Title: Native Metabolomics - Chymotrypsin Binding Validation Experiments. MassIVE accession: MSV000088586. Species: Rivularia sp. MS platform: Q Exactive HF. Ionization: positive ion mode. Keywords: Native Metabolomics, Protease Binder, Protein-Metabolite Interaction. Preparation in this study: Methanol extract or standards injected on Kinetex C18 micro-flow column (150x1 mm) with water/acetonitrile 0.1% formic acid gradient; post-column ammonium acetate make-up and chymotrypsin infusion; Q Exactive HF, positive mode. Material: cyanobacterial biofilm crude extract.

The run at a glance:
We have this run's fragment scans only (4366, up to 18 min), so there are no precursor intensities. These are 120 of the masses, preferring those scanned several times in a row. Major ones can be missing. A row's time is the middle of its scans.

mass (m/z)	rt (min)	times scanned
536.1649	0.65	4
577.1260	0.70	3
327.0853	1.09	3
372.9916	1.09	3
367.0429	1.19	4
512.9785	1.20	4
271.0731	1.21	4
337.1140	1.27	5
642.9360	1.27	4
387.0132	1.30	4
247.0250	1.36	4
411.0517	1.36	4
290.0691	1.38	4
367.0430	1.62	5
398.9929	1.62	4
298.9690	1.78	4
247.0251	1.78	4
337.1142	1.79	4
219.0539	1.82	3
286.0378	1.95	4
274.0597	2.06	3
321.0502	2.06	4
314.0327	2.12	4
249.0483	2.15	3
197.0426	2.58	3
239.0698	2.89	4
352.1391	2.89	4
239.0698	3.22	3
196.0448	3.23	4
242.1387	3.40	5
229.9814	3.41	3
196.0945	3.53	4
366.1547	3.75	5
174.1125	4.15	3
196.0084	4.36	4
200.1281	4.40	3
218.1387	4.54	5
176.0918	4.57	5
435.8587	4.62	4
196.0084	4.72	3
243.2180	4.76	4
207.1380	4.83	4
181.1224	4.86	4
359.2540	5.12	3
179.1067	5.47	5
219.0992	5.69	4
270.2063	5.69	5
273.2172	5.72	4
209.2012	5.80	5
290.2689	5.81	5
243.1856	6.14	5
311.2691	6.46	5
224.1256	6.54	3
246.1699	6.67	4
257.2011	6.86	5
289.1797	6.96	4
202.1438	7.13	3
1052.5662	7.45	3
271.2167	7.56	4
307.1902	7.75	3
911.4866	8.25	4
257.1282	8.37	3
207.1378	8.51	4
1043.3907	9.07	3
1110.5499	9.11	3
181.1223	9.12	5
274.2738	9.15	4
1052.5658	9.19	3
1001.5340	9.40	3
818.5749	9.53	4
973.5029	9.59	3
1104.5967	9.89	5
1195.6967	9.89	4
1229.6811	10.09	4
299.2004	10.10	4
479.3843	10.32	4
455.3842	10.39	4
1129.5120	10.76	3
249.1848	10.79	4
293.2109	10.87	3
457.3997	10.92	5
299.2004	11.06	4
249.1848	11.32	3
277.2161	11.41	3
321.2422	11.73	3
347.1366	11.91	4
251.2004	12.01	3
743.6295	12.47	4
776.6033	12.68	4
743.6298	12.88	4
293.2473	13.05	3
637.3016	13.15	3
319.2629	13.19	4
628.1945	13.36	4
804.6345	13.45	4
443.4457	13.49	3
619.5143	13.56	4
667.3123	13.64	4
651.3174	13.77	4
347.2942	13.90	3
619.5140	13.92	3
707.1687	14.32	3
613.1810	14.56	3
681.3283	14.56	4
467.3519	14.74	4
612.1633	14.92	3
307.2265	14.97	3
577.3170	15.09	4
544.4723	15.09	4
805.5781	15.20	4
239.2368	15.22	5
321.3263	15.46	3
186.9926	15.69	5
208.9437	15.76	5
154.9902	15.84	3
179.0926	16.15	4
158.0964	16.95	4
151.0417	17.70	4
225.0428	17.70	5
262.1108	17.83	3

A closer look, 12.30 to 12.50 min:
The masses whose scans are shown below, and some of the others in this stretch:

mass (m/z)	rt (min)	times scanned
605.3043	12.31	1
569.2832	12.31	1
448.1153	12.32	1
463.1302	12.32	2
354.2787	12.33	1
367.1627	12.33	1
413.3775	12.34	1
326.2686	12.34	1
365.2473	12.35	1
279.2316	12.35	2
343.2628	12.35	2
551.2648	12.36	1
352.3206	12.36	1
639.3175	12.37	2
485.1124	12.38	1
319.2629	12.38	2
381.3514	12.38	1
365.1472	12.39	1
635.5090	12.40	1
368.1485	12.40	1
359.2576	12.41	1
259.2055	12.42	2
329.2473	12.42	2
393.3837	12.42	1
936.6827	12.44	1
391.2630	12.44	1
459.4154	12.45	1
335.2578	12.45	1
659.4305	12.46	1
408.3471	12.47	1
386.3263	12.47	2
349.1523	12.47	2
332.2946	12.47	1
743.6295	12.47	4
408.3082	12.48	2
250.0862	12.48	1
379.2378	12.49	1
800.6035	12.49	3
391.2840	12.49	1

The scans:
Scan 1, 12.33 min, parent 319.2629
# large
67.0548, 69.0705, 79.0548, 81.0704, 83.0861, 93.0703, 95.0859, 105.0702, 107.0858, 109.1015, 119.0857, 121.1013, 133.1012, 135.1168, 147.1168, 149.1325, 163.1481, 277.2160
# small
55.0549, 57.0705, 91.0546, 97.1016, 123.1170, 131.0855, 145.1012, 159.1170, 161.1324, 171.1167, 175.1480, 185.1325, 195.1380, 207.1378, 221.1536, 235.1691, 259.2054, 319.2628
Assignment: The ion is C21H35O2+. Estimated probability 1.00.
Annotated peaks: 55.0549 = C4H7+; 57.0705 = C4H9+; 67.0548 = C5H7+; 69.0705 = C5H9+; 79.0548 = C6H7+; 81.0704 = C6H9+; 83.0861 = C6H11+; 91.0546 = C7H7+; 93.0703 = C7H9+; 95.0859 = C7H11+; 97.1016 = C7H13+; 105.0702 = C8H9+; 107.0858 = C8H11+; 109.1015 = C8H13+; 119.0857 = C9H11+; 121.1013 = C9H13+; 123.1170 = C9H15+; 131.0855 = C10H11+; 133.1012 = C10H13+; 135.1168 = C10H15+; 145.1012 = C11H13+; 147.1168 = C11H15+; 149.1325 = C11H17+; 159.1170 = C12H15+; 161.1324 = C12H17+; 163.1481 = C12H19+; 171.1167 = C13H15+; 175.1480 = C13H19+; 195.1380 = C12H19O2+; 207.1378 = C13H19O2+; 221.1536 = C14H21O2+; 235.1691 = C15H23O2+; 259.2054 = C18H27O+; 277.2160 = C18H29O2+; 319.2628 = C21H35O2+ precursor

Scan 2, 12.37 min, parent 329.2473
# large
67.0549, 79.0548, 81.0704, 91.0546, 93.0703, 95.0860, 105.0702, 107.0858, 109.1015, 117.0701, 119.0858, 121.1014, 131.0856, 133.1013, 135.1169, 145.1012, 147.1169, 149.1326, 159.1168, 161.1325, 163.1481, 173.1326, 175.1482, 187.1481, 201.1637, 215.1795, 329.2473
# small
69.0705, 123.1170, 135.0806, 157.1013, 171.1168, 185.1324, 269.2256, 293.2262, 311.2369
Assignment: The ion is C22H33O2+. Estimated probability 1.00. Class: Fatty Acyls.
Annotated peaks: 67.0549 = C5H7+; 69.0705 = C5H9+; 79.0548 = C6H7+; 81.0704 = C6H9+; 91.0546 = C7H7+; 93.0703 = C7H9+; 95.0860 = C7H11+; 105.0702 = C8H9+; 107.0858 = C8H11+; 109.1015 = C8H13+; 117.0701 = C9H9+; 119.0858 = C9H11+; 121.1014 = C9H13+; 123.1170 = C9H15+; 131.0856 = C10H11+; 133.1013 = C10H13+; 135.0806 = C9H11O+; 135.1169 = C10H15+; 145.1012 = C11H13+; 147.1169 = C11H15+; 149.1326 = C11H17+; 157.1013 = C12H13+; 159.1168 = C12H15+; 161.1325 = C12H17+; 163.1481 = C12H19+; 171.1168 = C13H15+; 173.1326 = C13H17+; 175.1482 = C13H19+; 185.1324 = C14H17+; 187.1481 = C14H19+; 201.1637 = C15H21+; 215.1795 = C16H23+; 293.2262 = C22H29+; 311.2369 = C22H31O+; 329.2473 = C22H33O2+ precursor

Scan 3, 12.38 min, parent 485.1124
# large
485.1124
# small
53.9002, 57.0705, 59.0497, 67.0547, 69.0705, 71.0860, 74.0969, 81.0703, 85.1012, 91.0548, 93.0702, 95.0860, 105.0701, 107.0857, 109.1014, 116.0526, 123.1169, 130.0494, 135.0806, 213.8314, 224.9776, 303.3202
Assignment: Best ion formula, uncertain: C23H21F3N2NaO3S+. This ion alone may not settle the call. Estimated probability 0.86.
Annotated peaks: 57.0705 = C4H9+; 59.0497 = C3H7O+; 67.0547 = C5H7+; 69.0705 = C5H9+; 71.0860 = C5H11+; 74.0969 = C4H12N+; 81.0703 = C6H9+; 85.1012 = C6H13+; 93.0702 = C7H9+; 95.0860 = C7H11+; 105.0701 = C8H9+; 107.0857 = C8H11+; 109.1014 = C8H13+; 116.0526 = C5H10NS+; 123.1169 = C9H15+; 130.0494 = C5H8NO3+; 135.0806 = C9H11O+; 485.1124 = C23H21F3N2NaO3S+ precursor

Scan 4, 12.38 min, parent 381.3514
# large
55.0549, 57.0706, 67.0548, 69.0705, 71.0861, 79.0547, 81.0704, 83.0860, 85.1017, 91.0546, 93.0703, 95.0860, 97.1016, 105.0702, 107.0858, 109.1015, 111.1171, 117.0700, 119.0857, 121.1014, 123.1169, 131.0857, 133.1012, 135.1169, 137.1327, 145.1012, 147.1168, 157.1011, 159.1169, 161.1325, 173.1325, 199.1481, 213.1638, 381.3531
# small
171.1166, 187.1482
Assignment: C28H45+; most likely C28H48O2 as [M+H-2H2O]+. No structure assigned. Estimated probability 0.83.
Possible structures for C28H48O2 [M+H-2H2O]+ (probability): CC(C)C(C)CCC(C)C1CCC2C3C(O)C=C4CC(O)CCC4(C)C3CCC12C: 0.10; none of these: 0.90
Annotated peaks: 55.0549 = C4H7+; 57.0706 = C4H9+; 67.0548 = C5H7+; 69.0705 = C5H9+; 71.0861 = C5H11+; 79.0547 = C6H7+; 81.0704 = C6H9+; 83.0860 = C6H11+; 85.1017 = C6H13+; 91.0546 = C7H7+; 93.0703 = C7H9+; 95.0860 = C7H11+; 97.1016 = C7H13+; 105.0702 = C8H9+; 107.0858 = C8H11+; 109.1015 = C8H13+; 111.1171 = C8H15+; 117.0700 = C9H9+; 119.0857 = C9H11+; 121.1014 = C9H13+; 123.1169 = C9H15+; 131.0857 = C10H11+; 133.1012 = C10H13+; 135.1169 = C10H15+; 137.1327 = C10H17+; 145.1012 = C11H13+; 147.1168 = C11H15+; 157.1011 = C12H13+; 159.1169 = C12H15+; 161.1325 = C12H17+; 171.1166 = C13H15+; 173.1325 = C13H17+; 187.1482 = C14H19+; 199.1481 = C15H19+; 213.1638 = C16H21+; 381.3531 = C28H45+ precursor

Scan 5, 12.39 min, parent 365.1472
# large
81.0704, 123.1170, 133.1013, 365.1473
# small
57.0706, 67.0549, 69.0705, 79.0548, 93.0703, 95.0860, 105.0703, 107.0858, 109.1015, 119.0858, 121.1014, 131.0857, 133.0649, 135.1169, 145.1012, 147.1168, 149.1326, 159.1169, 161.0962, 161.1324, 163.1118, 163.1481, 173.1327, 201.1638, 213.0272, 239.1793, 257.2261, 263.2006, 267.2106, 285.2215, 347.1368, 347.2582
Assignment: Precursor ion composition C20H30BrO+; no structure assigned.
Annotated peaks: 67.0549 = C5H7+; 69.0705 = C5H9+; 81.0704 = C6H9+; 93.0703 = C7H9+; 95.0860 = C7H11+; 105.0703 = C8H9+; 107.0858 = C8H11+; 109.1015 = C8H13+; 119.0858 = C9H11+; 121.1014 = C9H13+; 123.1170 = C9H15+; 133.0649 = C9H9O+; 133.1013 = C10H13+; 135.1169 = C10H15+; 145.1012 = C11H13+; 147.1168 = C11H15+; 149.1326 = C11H17+; 159.1169 = C12H15+; 161.1324 = C12H17+; 163.1118 = C11H15O+; 173.1327 = C13H17+; 201.1638 = C15H21+; 213.0272 = C10H14Br+; 239.1793 = C18H23+; 257.2261 = C19H29+; 267.2106 = C20H27+; 285.2215 = C20H29O+; 347.1368 = C20H28Br+; 365.1473 = C20H30BrO+ precursor

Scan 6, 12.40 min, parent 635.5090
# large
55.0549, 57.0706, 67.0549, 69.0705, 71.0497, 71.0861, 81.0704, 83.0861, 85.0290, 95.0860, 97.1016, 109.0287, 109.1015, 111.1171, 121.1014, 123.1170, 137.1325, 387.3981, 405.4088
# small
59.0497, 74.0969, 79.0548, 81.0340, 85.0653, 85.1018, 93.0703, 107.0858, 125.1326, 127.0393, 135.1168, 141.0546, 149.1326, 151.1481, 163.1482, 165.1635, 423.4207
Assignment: Best ion formula, uncertain: C35H71O9+. Estimated probability 0.78.
Annotated peaks: 55.0549 = C4H7+; 57.0706 = C4H9+; 59.0497 = C3H7O+; 67.0549 = C5H7+; 69.0705 = C5H9+; 71.0497 = C4H7O+; 71.0861 = C5H11+; 79.0548 = C6H7+; 81.0340 = C5H5O+; 81.0704 = C6H9+; 83.0861 = C6H11+; 85.0290 = C4H5O2+; 85.0653 = C5H9O+; 85.1018 = C6H13+; 93.0703 = C7H9+; 95.0860 = C7H11+; 97.1016 = C7H13+; 107.0858 = C8H11+; 109.0287 = C6H5O2+; 109.1015 = C8H13+; 111.1171 = C8H15+; 121.1014 = C9H13+; 123.1170 = C9H15+; 125.1326 = C9H17+; 135.1168 = C10H15+; 137.1325 = C10H17+; 141.0546 = C7H9O3+; 149.1326 = C11H17+; 151.1481 = C11H19+; 165.1635 = C12H21+; 423.4207 = C28H55O2+

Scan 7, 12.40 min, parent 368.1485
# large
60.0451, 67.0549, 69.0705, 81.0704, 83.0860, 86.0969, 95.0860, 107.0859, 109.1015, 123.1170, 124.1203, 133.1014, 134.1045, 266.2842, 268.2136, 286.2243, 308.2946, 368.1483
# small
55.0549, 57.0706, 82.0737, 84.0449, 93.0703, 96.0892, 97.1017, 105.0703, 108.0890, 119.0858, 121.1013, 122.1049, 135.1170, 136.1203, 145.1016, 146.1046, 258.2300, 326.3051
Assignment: By mass alone: 145.1016 C11H13+, 135.1170 C10H15+, 133.1014 C10H13+, 123.1170 C9H15+, 121.1013 C9H13+, 119.0858 C9H11+, 109.1015 C8H13+, 107.0859 C8H11+, 105.0703 C8H9+, 97.1017 C7H13+, 95.0860 C7H11+, 93.0703 C7H9+, 86.0969 C5H12N+, 84.0449 C4H6NO+, 83.0860 C6H11+, 81.0704 C6H9+, 69.0705 C5H9+. Possible markers: 86.0969 (leucine or isoleucine immonium). No formula scored well. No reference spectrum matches.

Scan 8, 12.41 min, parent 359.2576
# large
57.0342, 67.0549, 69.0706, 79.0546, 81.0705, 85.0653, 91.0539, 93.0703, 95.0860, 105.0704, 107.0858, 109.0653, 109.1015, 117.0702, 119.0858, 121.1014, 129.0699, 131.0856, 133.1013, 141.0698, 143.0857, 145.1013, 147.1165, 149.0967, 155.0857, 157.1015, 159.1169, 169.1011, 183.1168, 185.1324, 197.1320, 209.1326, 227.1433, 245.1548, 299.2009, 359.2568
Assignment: Tentatively the lipid FA 22:6;O methyl ester (C23H34O3, [M+H]+). Estimated probability 0.50.
Annotated peaks: 57.0342 = C3H5O+; 67.0549 = C5H7+; 69.0706 = C5H9+; 79.0546 = C6H7+; 81.0705 = C6H9+; 85.0653 = C5H9O+; 91.0539 = C7H7+; 93.0703 = C7H9+; 95.0860 = C7H11+; 105.0704 = C8H9+; 107.0858 = C8H11+; 109.0653 = C7H9O+; 109.1015 = C8H13+; 117.0702 = C9H9+; 119.0858 = C9H11+; 121.1014 = C9H13+; 129.0699 = C10H9+; 131.0856 = C10H11+; 133.1013 = C10H13+; 141.0698 = C11H9+; 143.0857 = C11H11+; 145.1013 = C11H13+; 147.1165 = C11H15+; 149.0967 = C10H13O+; 155.0857 = C12H11+; 157.1015 = C12H13+; 159.1169 = C12H15+; 169.1011 = C13H13+; 183.1168 = C14H15+; 185.1324 = C14H17+; 227.1433 = C16H19O+; 245.1548 = C16H21O2+; 299.2009 = C20H27O2+; 359.2568 = C23H35O3+ precursor

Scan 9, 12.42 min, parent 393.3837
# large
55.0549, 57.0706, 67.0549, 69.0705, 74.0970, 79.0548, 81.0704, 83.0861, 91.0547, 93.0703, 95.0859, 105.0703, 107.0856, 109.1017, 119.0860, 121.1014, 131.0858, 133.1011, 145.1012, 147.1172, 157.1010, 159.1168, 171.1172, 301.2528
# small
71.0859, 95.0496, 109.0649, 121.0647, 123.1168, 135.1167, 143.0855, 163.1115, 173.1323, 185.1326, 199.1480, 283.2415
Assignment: Ranked ion formulas (unconfirmed): C25H49N2O+, score 0.72. If right, neutral C25H48N2O, [M+H]+. Under C25H49N2O+: fragments: 199.1480 C15H19+, 185.1326 C14H17+, 173.1323 C13H17+, 171.1172 C13H15+, 163.1115 C11H15O+, 159.1168 C12H15+, 157.1010 C12H13+, 147.1172 C11H15+, 145.1012 C11H13+, 143.0855 C11H11+, 135.1167 C10H15+, 133.1011 C10H13+, 131.0858 C10H11+, 123.1168 C9H15+, 121.1014 C9H13+, 121.0647 C8H9O+, 119.0860 C9H11+, 109.1017 C8H13+, 109.0649 C7H9O+, 107.0856 C8H11+, 105.0703 C8H9+, 95.0859 C7H11+, 95.0496 C6H7O+, 93.0703 C7H9+, 91.0547 C7H7+, 83.0861 C6H11+, 81.0704 C6H9+, 79.0548 C6H7+, 74.0970 C4H12N+, 71.0859 C5H11+, 69.0705 C5H9+, 67.0549 C5H7+, 57.0706 C4H9+, 55.0549 C4H7+. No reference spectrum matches.

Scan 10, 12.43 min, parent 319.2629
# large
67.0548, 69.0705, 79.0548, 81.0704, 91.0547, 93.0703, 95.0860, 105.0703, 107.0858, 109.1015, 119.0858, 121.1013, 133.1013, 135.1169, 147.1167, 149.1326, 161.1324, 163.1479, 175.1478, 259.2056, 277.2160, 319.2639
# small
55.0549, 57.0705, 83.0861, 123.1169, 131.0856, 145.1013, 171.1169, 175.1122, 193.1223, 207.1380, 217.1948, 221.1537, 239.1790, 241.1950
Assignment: The ion is C21H35O2+. Estimated probability 0.98.
Annotated peaks: 55.0549 = C4H7+; 57.0705 = C4H9+; 67.0548 = C5H7+; 69.0705 = C5H9+; 79.0548 = C6H7+; 81.0704 = C6H9+; 83.0861 = C6H11+; 91.0547 = C7H7+; 93.0703 = C7H9+; 95.0860 = C7H11+; 105.0703 = C8H9+; 107.0858 = C8H11+; 109.1015 = C8H13+; 119.0858 = C9H11+; 121.1013 = C9H13+; 123.1169 = C9H15+; 131.0856 = C10H11+; 133.1013 = C10H13+; 135.1169 = C10H15+; 145.1013 = C11H13+; 147.1167 = C11H15+; 149.1326 = C11H17+; 161.1324 = C12H17+; 163.1479 = C12H19+; 171.1169 = C13H15+; 175.1122 = C12H15O+; 175.1478 = C13H19+; 193.1223 = C12H17O2+; 207.1380 = C13H19O2+; 217.1948 = C16H25+; 221.1537 = C14H21O2+; 241.1950 = C18H25+; 259.2056 = C18H27O+; 277.2160 = C18H29O2+; 319.2639 = C21H35O2+ precursor

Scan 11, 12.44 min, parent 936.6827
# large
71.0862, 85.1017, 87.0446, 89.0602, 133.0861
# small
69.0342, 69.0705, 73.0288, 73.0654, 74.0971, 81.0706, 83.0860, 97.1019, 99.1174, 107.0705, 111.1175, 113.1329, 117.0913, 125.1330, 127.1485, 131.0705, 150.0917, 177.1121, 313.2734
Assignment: Tentatively CCCCCCCCCCCCCCOCCOCCOCCOCCOCCOCCOCCOCCOCCOCCOCCOCCOCCOCCOCCOCCO or a related isomer (C46H94O17, [M+NH4]+). Estimated probability 0.52.
Possible structures for C46H94O17 [M+NH4]+ (probability): CCCCCCCCCCCCCCOCCOCCOCCOCCOCCOCCOCCOCCOCCOCCOCCOCCOCCOCCOCCOCCO: 0.41; none of these: 0.59
Annotated peaks: 69.0705 = C5H9+; 71.0862 = C5H11+; 73.0654 = C4H9O+; 83.0860 = C6H11+; 85.1017 = C6H13+; 87.0446 = C4H7O2+; 89.0602 = C4H9O2+; 97.1019 = C7H13+; 117.0913 = C6H13O2+; 133.0861 = C6H13O3+; 177.1121 = C8H17O4+

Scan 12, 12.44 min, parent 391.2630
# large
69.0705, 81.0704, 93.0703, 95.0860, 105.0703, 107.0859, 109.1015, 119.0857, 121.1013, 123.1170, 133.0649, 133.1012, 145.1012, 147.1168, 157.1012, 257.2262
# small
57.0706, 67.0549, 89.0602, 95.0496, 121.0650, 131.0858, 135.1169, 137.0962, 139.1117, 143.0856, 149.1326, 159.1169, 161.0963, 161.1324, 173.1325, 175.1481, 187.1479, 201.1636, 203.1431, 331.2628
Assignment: By mass alone: 173.1325 C13H17+, 161.1324 C12H17+, 159.1169 C12H15+, 157.1012 C12H13+, 149.1326 C11H17+, 147.1168 C11H15+, 145.1012 C11H13+, 143.0856 C11H11+, 139.1117 C9H15O+, 137.0962 C9H13O+, 135.1169 C10H15+, 133.1012 C10H13+, 133.0649 C9H9O+, 131.0858 C10H11+, 123.1170 C9H15+, 121.1013 C9H13+, 121.0650 C8H9O+, 119.0857 C9H11+, 109.1015 C8H13+, 107.0859 C8H11+, 105.0703 C8H9+, 95.0860 C7H11+, 95.0496 C6H7O+, 93.0703 C7H9+, 89.0602 C4H9O2+, 81.0704 C6H9+, 69.0705 C5H9+. No formula scored well. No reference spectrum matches.

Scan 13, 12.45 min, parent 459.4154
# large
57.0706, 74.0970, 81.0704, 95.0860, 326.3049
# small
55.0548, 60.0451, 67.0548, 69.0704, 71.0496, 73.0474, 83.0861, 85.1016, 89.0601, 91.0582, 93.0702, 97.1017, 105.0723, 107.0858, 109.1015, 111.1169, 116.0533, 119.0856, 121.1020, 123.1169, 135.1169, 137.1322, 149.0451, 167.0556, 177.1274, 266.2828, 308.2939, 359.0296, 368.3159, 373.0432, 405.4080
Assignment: By mass alone: 123.1169 C9H15+, 109.1015 C8H13+, 97.1017 C7H13+, 95.0860 C7H11+, 83.0861 C6H11+, 81.0704 C6H9+, 74.0970 C4H12N+, 69.0704 C5H9+, 67.0548 C5H7+. Ranked ion formulas (unconfirmed): C26H55N2O4+, score 0.18. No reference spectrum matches.

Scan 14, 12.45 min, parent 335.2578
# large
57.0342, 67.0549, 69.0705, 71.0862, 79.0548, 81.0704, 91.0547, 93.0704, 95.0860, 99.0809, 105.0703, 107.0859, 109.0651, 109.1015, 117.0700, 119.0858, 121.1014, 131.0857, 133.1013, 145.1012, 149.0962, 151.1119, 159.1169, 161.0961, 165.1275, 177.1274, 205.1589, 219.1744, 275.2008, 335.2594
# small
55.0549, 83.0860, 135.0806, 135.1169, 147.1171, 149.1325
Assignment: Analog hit: FA 18:3;O2 | [M+H-H2O]+ | delta +42.0470 | +C3H6. Ion formula C21H35O3+. Probably C3H6 more (longer chain); the site is not known. Treat the relationship as a lead only.
Annotated peaks: 55.0549 = C4H7+; 57.0342 = C3H5O+; 67.0549 = C5H7+; 69.0705 = C5H9+; 79.0548 = C6H7+; 81.0704 = C6H9+; 83.0860 = C6H11+; 91.0547 = C7H7+; 93.0704 = C7H9+; 95.0860 = C7H11+; 99.0809 = C6H11O+; 105.0703 = C8H9+; 107.0859 = C8H11+; 109.0651 = C7H9O+; 109.1015 = C8H13+; 117.0700 = C9H9+; 119.0858 = C9H11+; 121.1014 = C9H13+; 131.0857 = C10H11+; 133.1013 = C10H13+; 135.0806 = C9H11O+; 135.1169 = C10H15+; 145.1012 = C11H13+; 147.1171 = C11H15+; 149.0962 = C10H13O+; 149.1325 = C11H17+; 151.1119 = C10H15O+; 159.1169 = C12H15+; 165.1275 = C11H17O+; 177.1274 = C12H17O+; 205.1589 = C14H21O+; 219.1744 = C15H23O+; 275.2008 = C18H27O2+; 335.2594 = C21H35O3+ precursor

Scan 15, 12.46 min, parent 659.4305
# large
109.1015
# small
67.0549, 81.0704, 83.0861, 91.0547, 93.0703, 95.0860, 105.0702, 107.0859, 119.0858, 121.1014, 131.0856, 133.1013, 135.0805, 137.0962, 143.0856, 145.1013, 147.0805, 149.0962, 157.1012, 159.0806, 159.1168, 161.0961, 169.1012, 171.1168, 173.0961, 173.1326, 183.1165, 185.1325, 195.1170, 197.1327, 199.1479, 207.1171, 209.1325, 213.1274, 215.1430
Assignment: Neutral formula C42H58O6 ([M+H]+); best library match Fucoxanthin, SMILES C(C(=O)C(C)=CC=CC(C)=CC=CC=C(C)C=CC=C(C)C=C=C1C(C)(C)CC(OC(C)=O)CC1(C)O)C12OC1(C)CC(O)CC2(C)C. Stereochemistry is not determined.
Annotated peaks: 67.0549 = C5H7+; 81.0704 = C6H9+; 83.0861 = C6H11+; 91.0547 = C7H7+; 93.0703 = C7H9+; 95.0860 = C7H11+; 105.0702 = C8H9+; 107.0859 = C8H11+; 109.1015 = C8H13+; 119.0858 = C9H11+; 121.1014 = C9H13+; 131.0856 = C10H11+; 133.1013 = C10H13+; 135.0805 = C9H11O+; 137.0962 = C9H13O+; 143.0856 = C11H11+; 145.1013 = C11H13+; 147.0805 = C10H11O+; 149.0962 = C10H13O+; 157.1012 = C12H13+; 159.0806 = C11H11O+; 159.1168 = C12H15+; 161.0961 = C11H13O+; 169.1012 = C13H13+; 171.1168 = C13H15+; 173.0961 = C12H13O+; 173.1326 = C13H17+; 183.1165 = C14H15+; 185.1325 = C14H17+; 195.1170 = C15H15+; 197.1327 = C15H17+; 199.1479 = C15H19+; 207.1171 = C16H15+; 209.1325 = C16H17+; 213.1274 = C15H17O+; 215.1430 = C15H19O+

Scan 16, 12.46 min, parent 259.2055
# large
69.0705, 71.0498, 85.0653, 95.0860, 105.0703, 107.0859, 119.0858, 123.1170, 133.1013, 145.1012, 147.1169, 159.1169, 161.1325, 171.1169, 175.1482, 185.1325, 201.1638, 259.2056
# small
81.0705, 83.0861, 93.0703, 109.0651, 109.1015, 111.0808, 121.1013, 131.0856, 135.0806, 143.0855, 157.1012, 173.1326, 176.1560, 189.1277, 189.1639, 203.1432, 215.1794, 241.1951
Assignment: The ion is C18H27O+. Estimated probability 1.00. Class: Prenol lipids.
Annotated peaks: 69.0705 = C5H9+; 71.0498 = C4H7O+; 81.0705 = C6H9+; 83.0861 = C6H11+; 85.0653 = C5H9O+; 93.0703 = C7H9+; 95.0860 = C7H11+; 105.0703 = C8H9+; 107.0859 = C8H11+; 109.0651 = C7H9O+; 109.1015 = C8H13+; 111.0808 = C7H11O+; 119.0858 = C9H11+; 121.1013 = C9H13+; 123.1170 = C9H15+; 131.0856 = C10H11+; 133.1013 = C10H13+; 135.0806 = C9H11O+; 143.0855 = C11H11+; 145.1012 = C11H13+; 147.1169 = C11H15+; 157.1012 = C12H13+; 159.1169 = C12H15+; 161.1325 = C12H17+; 171.1169 = C13H15+; 173.1326 = C13H17+; 175.1482 = C13H19+; 185.1325 = C14H17+; 189.1277 = C13H17O+; 189.1639 = C14H21+; 201.1638 = C15H21+; 203.1432 = C14H19O+; 215.1794 = C16H23+; 241.1951 = C18H25+; 259.2056 = C18H27O+ precursor

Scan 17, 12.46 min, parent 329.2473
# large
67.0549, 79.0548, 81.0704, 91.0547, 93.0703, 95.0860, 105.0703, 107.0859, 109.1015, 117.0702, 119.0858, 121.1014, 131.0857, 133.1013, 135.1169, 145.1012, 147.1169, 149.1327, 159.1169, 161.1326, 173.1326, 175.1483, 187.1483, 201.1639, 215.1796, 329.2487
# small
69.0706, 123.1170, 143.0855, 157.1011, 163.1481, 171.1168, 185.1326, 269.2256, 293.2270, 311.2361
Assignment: The ion is C22H33O2+. Estimated probability 1.00. Class: Fatty Acyls.
Annotated peaks: 67.0549 = C5H7+; 69.0706 = C5H9+; 79.0548 = C6H7+; 81.0704 = C6H9+; 91.0547 = C7H7+; 93.0703 = C7H9+; 95.0860 = C7H11+; 105.0703 = C8H9+; 107.0859 = C8H11+; 109.1015 = C8H13+; 117.0702 = C9H9+; 119.0858 = C9H11+; 121.1014 = C9H13+; 123.1170 = C9H15+; 131.0857 = C10H11+; 133.1013 = C10H13+; 135.1169 = C10H15+; 143.0855 = C11H11+; 145.1012 = C11H13+; 147.1169 = C11H15+; 149.1327 = C11H17+; 157.1011 = C12H13+; 159.1169 = C12H15+; 161.1326 = C12H17+; 163.1481 = C12H19+; 171.1168 = C13H15+; 173.1326 = C13H17+; 175.1483 = C13H19+; 185.1326 = C14H17+; 187.1483 = C14H19+; 201.1639 = C15H21+; 215.1796 = C16H23+; 293.2270 = C22H29+; 329.2487 = C22H33O2+ precursor

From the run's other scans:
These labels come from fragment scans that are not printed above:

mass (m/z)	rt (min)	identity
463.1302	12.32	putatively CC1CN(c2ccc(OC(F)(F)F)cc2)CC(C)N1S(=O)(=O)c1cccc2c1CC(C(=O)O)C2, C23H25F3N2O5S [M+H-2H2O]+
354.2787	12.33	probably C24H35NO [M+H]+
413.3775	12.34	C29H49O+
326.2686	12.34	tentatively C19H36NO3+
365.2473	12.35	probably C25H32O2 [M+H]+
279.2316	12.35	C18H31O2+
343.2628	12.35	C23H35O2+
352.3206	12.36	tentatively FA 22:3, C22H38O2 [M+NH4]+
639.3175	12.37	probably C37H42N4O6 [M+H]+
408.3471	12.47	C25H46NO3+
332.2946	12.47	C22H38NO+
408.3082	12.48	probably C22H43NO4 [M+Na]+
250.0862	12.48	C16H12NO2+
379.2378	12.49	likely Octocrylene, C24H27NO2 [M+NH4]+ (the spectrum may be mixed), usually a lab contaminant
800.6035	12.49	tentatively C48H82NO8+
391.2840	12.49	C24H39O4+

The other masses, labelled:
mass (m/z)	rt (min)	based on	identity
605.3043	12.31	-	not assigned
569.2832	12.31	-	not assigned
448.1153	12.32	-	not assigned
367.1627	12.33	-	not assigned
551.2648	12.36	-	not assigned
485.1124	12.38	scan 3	tentatively C23H21F3N2NaO3S+
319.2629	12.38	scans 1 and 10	C21H35O2+
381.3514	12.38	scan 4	probably C28H48O2 [M+H-2H2O]+
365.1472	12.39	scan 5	C20H30BrO+
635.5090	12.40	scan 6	tentatively C35H71O9+
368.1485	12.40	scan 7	not assigned
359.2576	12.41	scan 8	tentatively FA 22:6;O methyl ester, C23H34O3 [M+H]+
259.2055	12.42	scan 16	C18H27O+
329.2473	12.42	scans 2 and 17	C22H33O2+
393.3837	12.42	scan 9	not assigned
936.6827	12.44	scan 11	tentatively CCCCCCCCCCCCCCOCCOCCOCCOCCOCCOCCOCCOCCOCCOCCOCCOCCOCCOCCOCCOCCO or an isomer, C46H94O17 [M+NH4]+, usually a lab contaminant
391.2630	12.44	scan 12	not assigned
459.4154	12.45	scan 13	not assigned
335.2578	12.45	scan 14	C21H35O3+
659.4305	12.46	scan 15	putatively Fucoxanthin, C42H58O6 [M+H]+
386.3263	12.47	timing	probably [M+H]+ of the molecule that gives 408.3082 (C22H43NO4)
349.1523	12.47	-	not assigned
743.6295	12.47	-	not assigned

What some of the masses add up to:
- At 12.48 min, 2 masses probably come from one molecule, C22H43NO4: 408.3082 [M+Na]+ and 386.3263 [M+H]+.